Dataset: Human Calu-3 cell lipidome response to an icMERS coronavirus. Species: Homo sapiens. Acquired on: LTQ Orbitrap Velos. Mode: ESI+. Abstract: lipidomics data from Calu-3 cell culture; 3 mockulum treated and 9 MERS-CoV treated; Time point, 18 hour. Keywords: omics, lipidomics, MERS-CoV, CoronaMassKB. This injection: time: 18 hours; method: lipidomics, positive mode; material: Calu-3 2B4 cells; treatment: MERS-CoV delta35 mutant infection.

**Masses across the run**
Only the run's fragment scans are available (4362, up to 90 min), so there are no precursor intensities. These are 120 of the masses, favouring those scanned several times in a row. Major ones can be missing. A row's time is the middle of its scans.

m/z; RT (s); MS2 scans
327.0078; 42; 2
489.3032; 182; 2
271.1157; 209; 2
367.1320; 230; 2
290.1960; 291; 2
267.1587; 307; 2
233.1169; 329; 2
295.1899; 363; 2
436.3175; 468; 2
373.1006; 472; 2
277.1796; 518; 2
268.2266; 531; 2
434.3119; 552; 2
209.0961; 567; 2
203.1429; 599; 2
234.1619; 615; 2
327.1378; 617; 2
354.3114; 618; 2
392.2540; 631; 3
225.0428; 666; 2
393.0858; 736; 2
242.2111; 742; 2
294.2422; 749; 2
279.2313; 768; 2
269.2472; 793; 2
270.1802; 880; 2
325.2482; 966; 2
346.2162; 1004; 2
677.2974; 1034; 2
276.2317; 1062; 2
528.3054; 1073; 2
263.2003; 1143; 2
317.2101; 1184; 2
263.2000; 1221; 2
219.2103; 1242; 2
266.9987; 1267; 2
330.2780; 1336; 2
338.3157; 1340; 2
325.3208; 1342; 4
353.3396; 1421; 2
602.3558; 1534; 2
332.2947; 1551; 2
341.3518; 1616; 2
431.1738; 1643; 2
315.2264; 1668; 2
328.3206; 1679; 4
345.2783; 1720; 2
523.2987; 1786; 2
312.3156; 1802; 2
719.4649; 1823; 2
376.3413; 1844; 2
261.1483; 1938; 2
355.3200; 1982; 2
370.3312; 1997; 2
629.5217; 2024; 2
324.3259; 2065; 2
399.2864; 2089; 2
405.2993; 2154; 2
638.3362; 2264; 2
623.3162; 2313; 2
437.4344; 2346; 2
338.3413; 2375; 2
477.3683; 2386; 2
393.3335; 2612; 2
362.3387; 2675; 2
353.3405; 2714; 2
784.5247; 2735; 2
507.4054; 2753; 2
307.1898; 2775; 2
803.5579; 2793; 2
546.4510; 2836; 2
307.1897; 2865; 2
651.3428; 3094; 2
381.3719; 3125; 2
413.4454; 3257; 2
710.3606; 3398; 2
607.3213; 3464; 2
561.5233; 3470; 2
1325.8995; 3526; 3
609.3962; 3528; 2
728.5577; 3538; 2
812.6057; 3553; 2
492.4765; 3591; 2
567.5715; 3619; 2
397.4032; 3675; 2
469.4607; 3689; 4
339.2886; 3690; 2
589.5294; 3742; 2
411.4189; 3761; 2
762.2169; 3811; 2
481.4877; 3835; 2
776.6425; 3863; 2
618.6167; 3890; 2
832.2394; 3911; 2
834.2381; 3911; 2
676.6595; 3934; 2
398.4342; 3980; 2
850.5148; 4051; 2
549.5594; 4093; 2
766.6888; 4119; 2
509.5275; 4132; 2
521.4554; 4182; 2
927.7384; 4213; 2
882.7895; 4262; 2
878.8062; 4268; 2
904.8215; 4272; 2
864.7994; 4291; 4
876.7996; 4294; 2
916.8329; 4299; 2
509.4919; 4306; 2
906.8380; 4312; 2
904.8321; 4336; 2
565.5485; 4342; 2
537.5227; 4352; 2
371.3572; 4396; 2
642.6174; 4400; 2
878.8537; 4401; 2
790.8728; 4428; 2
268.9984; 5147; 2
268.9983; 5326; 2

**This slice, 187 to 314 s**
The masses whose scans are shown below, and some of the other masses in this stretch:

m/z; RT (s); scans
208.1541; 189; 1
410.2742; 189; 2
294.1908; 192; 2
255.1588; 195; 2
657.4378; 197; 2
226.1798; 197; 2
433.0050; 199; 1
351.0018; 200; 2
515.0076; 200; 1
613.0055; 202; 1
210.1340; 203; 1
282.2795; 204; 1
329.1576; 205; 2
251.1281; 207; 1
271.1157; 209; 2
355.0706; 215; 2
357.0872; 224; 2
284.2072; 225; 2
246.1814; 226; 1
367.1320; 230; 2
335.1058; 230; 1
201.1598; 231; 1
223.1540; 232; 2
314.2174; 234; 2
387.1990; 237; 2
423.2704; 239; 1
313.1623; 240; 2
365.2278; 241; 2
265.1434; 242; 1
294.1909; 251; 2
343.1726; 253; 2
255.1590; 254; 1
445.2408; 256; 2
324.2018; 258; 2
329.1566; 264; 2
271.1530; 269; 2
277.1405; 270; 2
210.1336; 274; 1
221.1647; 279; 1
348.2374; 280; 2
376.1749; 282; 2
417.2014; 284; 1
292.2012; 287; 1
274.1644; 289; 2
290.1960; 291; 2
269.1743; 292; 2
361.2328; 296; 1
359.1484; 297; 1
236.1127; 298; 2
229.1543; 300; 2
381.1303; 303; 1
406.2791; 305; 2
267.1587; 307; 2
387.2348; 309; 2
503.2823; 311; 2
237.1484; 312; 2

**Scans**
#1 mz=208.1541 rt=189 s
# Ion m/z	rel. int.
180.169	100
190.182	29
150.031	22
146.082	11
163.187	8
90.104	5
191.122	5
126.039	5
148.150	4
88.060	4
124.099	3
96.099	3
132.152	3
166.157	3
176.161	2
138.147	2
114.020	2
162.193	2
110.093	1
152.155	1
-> Tentative composition C9H22NO4+. A better scan would help confirm this. Some main peaks are unassigned, so the spectrum may be mixed.

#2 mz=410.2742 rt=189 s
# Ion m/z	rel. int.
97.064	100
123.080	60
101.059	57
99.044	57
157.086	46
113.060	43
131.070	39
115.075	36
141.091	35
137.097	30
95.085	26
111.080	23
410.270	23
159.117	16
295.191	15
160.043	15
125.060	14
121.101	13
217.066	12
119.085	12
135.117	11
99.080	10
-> C19H40NO8+; most likely C19H36O8 as [M+NH4]+. No structure assigned.
Peaks: 95.085: C7H11+ | 97.064: C6H9O+ | 99.044: C5H7O2+ | 99.080: C6H11O+ | 101.059: C5H9O2+ | 111.080: C7H11O+ | 113.060: C6H9O2+ | 115.075: C6H11O2+ | 119.085: C9H11+ | 121.101: C9H13+ | 123.080: C8H11O+ | 125.060: C7H9O2+ | 131.070: C6H11O3+ | 135.117: C10H15+ | 137.097: C9H13O+ | 141.091: C8H13O2+ | 157.086: C8H13O3+ | 159.117: C12H15+ | 295.191: C17H27O4+ | 410.270: precursor

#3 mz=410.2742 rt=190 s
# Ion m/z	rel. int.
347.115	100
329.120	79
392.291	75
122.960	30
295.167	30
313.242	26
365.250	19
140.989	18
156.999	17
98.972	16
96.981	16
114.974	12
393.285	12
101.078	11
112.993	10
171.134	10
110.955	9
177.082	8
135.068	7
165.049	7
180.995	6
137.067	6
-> Tentative composition C19H40NO8+. A better scan would help confirm this. Some main peaks are unassigned, so the spectrum may be mixed.

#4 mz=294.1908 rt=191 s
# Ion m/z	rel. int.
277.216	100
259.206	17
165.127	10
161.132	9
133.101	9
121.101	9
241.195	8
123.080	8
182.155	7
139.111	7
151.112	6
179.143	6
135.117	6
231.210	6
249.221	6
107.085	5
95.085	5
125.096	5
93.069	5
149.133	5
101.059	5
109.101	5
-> Tentative composition C13H28NO6+. A better scan would help confirm this. Some main peaks are unassigned, so the spectrum may be mixed.

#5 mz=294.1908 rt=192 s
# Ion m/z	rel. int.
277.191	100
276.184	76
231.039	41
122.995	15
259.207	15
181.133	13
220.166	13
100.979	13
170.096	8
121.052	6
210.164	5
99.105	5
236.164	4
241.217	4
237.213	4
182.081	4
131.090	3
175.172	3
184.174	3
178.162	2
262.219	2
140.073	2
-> Tentative composition C13H28NO6+. A better scan would help confirm this.

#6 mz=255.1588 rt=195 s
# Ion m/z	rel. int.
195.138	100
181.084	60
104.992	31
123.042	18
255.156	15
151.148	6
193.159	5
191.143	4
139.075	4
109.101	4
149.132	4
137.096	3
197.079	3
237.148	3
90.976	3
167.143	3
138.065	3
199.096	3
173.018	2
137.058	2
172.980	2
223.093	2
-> C14H23O4+; most likely C14H22O4 as [M+H]+. No structure assigned.

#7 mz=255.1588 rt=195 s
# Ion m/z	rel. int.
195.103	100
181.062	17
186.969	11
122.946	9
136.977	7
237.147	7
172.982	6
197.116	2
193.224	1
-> Composition C14H23O4+; not identified further. A better scan would help confirm this.

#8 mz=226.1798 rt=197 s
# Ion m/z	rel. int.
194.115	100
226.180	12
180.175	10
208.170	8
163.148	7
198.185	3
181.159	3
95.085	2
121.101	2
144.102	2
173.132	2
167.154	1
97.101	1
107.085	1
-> Tentative composition C13H24NO2+. Some main peaks are unassigned, so the spectrum may be mixed.

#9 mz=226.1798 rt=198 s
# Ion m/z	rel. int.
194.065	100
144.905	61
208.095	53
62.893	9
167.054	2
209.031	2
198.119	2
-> Tentative composition C13H24NO2+. A better scan would help confirm this. Some main peaks are unassigned, so the spectrum may be mixed.

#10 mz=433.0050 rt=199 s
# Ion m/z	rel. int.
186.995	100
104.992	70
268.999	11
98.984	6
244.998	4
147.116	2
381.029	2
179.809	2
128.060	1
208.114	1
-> Probably not a sample metabolite as such: salt cluster ion, C10H15O10Na6+.

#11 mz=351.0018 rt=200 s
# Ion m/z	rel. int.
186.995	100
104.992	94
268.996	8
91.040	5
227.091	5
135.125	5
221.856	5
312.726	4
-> Probably not a sample metabolite as such: salt cluster ion, C8H12O8Na5+.

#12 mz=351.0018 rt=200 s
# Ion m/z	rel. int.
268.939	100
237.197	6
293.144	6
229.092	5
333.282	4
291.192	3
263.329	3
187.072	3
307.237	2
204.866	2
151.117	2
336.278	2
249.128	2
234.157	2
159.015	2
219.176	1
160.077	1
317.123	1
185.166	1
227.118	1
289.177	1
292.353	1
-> Probably not a sample metabolite as such: salt cluster ion, C8H12O8Na5+. A better scan would help confirm this.

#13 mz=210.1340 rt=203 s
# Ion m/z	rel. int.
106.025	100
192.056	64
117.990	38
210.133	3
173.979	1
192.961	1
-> Tentative composition C8H20NO5+. A better scan would help confirm this. Some main peaks are unassigned, so the spectrum may be mixed.

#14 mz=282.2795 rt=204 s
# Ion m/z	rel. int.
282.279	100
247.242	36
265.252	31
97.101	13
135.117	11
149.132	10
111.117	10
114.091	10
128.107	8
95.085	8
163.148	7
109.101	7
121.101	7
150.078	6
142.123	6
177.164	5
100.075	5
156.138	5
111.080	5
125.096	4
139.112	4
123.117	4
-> A weak lead: FA 18:1 amide, C18H35NO, [M+H]+.
Peaks: 95.085: C7H11+ | 97.101: C7H13+ | 100.075: C5H10NO+ | 109.101: C8H13+ | 111.080: C7H11O+ | 111.117: C8H15+ | 114.091: C6H12NO+ | 121.101: C9H13+ | 123.117: C9H15+ | 125.096: C8H13O+ | 128.107: C7H14NO+ | 135.117: C10H15+ | 139.112: C9H15O+ | 142.123: C8H16NO+ | 149.132: C11H17+ | 156.138: C9H18NO+ | 247.242: C18H31+ (H2O + NH3 lost) | 265.252: C18H33O+ (NH3 lost) | 282.279: precursor

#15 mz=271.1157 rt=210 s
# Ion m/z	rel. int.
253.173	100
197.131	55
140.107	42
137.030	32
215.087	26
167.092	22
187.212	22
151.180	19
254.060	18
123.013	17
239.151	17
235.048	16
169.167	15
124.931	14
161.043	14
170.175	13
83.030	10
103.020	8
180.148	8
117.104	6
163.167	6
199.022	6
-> By mass alone: 167.092 C6H15O5+, 140.107 C8H14NO+. No confident formula. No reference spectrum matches.

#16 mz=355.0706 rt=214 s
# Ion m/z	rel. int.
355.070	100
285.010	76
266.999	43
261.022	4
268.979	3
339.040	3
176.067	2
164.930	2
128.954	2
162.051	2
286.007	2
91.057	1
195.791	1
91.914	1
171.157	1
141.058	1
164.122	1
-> Reads as siloxane background ion.

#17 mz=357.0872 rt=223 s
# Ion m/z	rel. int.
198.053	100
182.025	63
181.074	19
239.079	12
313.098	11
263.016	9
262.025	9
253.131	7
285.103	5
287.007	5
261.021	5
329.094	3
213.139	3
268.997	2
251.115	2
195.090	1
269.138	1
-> [M+Na]+ of C16H18N2O4S; probably Penicillin G, CC1(C)SC2C(NC(=O)Cc3ccccc3)C(=O)N2C1C(=O)O or a near isomer.
Peaks: 181.074: C10H10N2Na+ | 182.025: C6H9NNaO2S+ | 198.053: C10H9NNaO2+ | 239.079: C12H12N2NaO2+ | 253.131: C14H18N2NaO+ | 261.021: C13H9O4S+ (C3H9N2Na lost) | 285.103: C14H18N2NaOS+ (C2O3 lost) | 313.098: C15H18N2NaO2S+ (CO2 lost)

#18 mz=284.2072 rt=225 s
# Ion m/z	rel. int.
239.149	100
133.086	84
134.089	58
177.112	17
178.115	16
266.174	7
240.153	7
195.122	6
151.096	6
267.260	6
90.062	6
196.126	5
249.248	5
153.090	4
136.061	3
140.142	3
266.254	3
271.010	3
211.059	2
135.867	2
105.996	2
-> Losses from the precursor: C2H7N to 239.149. No confident formula. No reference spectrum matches.

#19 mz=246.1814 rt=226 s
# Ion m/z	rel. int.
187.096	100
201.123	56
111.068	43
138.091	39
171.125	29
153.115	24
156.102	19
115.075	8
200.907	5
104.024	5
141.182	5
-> Losses from the precursor: C2H7N to 201.123. By mass alone: 156.102 C8H14NO2+, 138.091 C8H12NO+, 115.075 C6H11O2+. No confident formula. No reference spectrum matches.

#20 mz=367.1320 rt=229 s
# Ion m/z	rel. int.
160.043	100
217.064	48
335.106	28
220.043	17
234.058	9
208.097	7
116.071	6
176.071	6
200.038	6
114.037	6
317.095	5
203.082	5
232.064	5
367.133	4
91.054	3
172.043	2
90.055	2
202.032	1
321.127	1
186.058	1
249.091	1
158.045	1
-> Likely COC(=O)C(NC(=O)Cc1ccccc1)C1NC(C(=O)O)C(C)(C)S1 (C17H22N2O5S, [M+H]+).
Structure candidates for C17H22N2O5S [M+H]+, most likely first: COC(=O)C(NC(=O)Cc1ccccc1)C1NC(C(=O)O)C(C)(C)S1, p=0.72 | other, p=0.28
Peaks: 114.037: C5H8NS+ | 116.071: C5H10NO2+ | 160.043: C6H10NO2S+ (*C1NC(C(=O)O)C(C)(C)S1) | 176.071: C10H10NO2+ | 200.038: C8H10NO3S+ | 203.082: C11H11N2O2+ | 208.097: C11H14NO3+ (*C(NC(=O)Cc1ccccc1)C(=O)OC) | 220.043: C11H10NO2S+ | 232.064: C9H14NO4S+ (*C(C(=O)OC)C1NC(C(=O)O)C(C)(C)S1) | 234.058: C12H12NO2S+ | 317.095: C16H17N2O3S+ | 335.106: C16H19N2O4S+ (CH4O lost) | 367.133: precursor

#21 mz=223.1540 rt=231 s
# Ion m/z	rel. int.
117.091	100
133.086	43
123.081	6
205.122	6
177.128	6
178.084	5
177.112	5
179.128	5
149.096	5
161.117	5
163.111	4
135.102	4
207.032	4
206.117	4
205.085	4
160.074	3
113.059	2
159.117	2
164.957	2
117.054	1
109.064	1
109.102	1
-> [M+H]+ of C10H22O5; best candidate, uncertain: 3,6,9,12-Tetraoxatetradecan-1-ol, CCOCCOCCOCCOCCO. Class: Organooxygen compounds.
Structure candidates for C10H22O5 [M+H]+, most likely first: 3,6,9,12-Tetraoxatetradecan-1-ol, CCOCCOCCOCCOCCO, p=0.68 | other, p=0.32
Peaks: 117.091: C6H13O2+ | 123.081: C8H11O+ | 133.086: C6H13O3+ (C4H10O2 lost) | 135.102: C6H15O3+ (C4H8O2 lost) | 161.117: C8H17O3+ (C2H6O2 lost) | 177.112: C8H17O4+ (C2H6O lost) | 179.128: C8H19O4+ (C2H4O lost)

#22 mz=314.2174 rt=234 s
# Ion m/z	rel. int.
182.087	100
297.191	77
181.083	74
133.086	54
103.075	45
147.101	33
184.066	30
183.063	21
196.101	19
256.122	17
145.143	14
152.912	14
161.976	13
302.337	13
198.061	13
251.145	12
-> Composition C13H32NO7+; not identified further. A better scan would help confirm this.

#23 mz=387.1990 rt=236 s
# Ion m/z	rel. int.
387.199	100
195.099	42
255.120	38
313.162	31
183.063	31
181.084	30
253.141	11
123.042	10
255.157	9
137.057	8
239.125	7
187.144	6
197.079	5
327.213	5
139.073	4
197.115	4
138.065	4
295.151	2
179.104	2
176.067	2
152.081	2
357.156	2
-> C17H32NaO8+; most likely C17H32O8 as [M+Na]+. No structure assigned.
Peaks: 123.042: C5H8NaO2+ | 137.057: C6H10NaO2+ | 139.073: C6H12NaO2+ | 179.104: C9H16NaO2+ | 181.084: C8H14NaO3+ | 183.063: C7H12NaO4+ | 195.099: C9H16NaO3+ | 197.079: C8H14NaO4+ | 197.115: C9H18NaO3+ | 239.125: C11H20NaO4+ | 253.141: C12H22NaO4+ | 255.120: C11H20NaO5+ | 255.157: C12H24NaO4+ | 295.151: C14H24NaO5+ (C3H8O3 lost) | 313.162: C14H26NaO6+ (C3H6O2 lost) | 387.199: precursor

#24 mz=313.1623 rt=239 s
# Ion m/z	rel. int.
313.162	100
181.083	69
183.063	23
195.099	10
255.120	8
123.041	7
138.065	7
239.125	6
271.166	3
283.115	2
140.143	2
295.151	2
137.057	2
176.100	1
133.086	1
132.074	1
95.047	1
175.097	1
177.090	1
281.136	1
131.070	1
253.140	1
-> C14H26NaO6+; most likely C14H26O6 as [M+Na]+. No structure assigned.
Peaks: 123.041: C5H8NaO2+ | 181.083: C8H14NaO3+ | 183.063: C7H12NaO4+ | 195.099: C9H16NaO3+ | 239.125: C11H20NaO4+ (C3H6O2 lost) | 255.120: C11H20NaO5+ (C3H6O lost) | 313.162: precursor

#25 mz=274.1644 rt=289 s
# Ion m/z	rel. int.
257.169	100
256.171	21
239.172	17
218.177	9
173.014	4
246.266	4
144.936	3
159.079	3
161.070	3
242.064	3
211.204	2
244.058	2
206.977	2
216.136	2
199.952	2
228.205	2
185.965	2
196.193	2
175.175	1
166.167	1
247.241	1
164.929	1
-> Composition C13H24NO5+; not identified further. A better scan would help confirm this. Some main peaks are unassigned, so the spectrum may be mixed.

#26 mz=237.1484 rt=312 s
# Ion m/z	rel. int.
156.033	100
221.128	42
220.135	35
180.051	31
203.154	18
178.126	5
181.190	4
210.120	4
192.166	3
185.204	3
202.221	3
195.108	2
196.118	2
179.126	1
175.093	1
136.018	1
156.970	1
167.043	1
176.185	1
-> Tentative composition C14H21O3+. This ion alone may not settle the call. Some main peaks are unassigned, so the spectrum may be mixed.

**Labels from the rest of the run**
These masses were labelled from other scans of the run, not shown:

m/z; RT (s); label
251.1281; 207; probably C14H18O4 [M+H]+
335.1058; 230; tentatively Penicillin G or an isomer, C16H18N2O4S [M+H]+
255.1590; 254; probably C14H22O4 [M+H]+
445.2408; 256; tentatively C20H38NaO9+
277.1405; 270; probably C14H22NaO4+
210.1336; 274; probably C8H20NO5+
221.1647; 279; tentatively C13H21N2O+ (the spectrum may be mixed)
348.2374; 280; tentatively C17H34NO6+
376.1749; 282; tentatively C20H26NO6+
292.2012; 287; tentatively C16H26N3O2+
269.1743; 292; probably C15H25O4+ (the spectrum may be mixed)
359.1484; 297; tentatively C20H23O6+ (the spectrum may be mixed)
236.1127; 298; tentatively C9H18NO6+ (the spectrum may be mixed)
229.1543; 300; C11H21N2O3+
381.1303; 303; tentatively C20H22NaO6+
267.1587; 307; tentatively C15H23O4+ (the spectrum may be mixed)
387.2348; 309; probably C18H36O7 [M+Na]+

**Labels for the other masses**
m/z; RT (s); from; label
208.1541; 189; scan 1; tentatively C9H22NO4+ (the spectrum may be mixed)
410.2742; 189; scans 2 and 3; probably C19H36O8 [M+NH4]+
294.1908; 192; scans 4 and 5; tentatively C13H28NO6+ (the spectrum may be mixed)
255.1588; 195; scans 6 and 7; probably C14H22O4 [M+H]+
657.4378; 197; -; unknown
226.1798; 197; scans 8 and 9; tentatively C13H24NO2+ (the spectrum may be mixed)
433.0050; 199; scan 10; probably a salt cluster ion
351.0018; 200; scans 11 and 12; probably a salt cluster ion
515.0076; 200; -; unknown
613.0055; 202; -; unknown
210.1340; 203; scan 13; tentatively C8H20NO5+ (the spectrum may be mixed)
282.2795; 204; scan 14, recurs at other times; tentatively FA 18:1 amide, C18H35NO [M+H]+, usually a lab contaminant (perhaps background, or a peak's tail)
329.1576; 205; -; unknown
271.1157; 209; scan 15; unknown
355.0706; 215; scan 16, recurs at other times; probably a siloxane background ion (perhaps background, or a peak's tail)
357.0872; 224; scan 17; likely Penicillin G or an isomer, C16H18N2O4S [M+Na]+
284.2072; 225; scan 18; unknown
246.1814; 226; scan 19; unknown
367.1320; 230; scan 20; likely COC(=O)C(NC(=O)Cc1ccccc1)C1NC(C(=O)O)C(C)(C)S1, C17H22N2O5S [M+H]+
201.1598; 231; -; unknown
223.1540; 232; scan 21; tentatively 3,6,9,12-Tetraoxatetradecan-1-ol, C10H22O5 [M+H]+, usually a lab contaminant
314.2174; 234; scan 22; probably C13H32NO7+
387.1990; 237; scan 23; probably C17H32O8 [M+Na]+
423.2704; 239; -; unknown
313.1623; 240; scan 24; probably C14H26O6 [M+Na]+
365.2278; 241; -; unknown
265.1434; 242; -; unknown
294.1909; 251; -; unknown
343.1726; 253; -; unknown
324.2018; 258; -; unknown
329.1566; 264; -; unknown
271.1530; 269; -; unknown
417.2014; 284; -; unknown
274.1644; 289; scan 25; probably C13H24NO5+ (the spectrum may be mixed)
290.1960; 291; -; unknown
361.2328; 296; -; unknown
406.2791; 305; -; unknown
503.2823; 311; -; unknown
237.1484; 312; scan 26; tentatively C14H21O3+ (the spectrum may be mixed)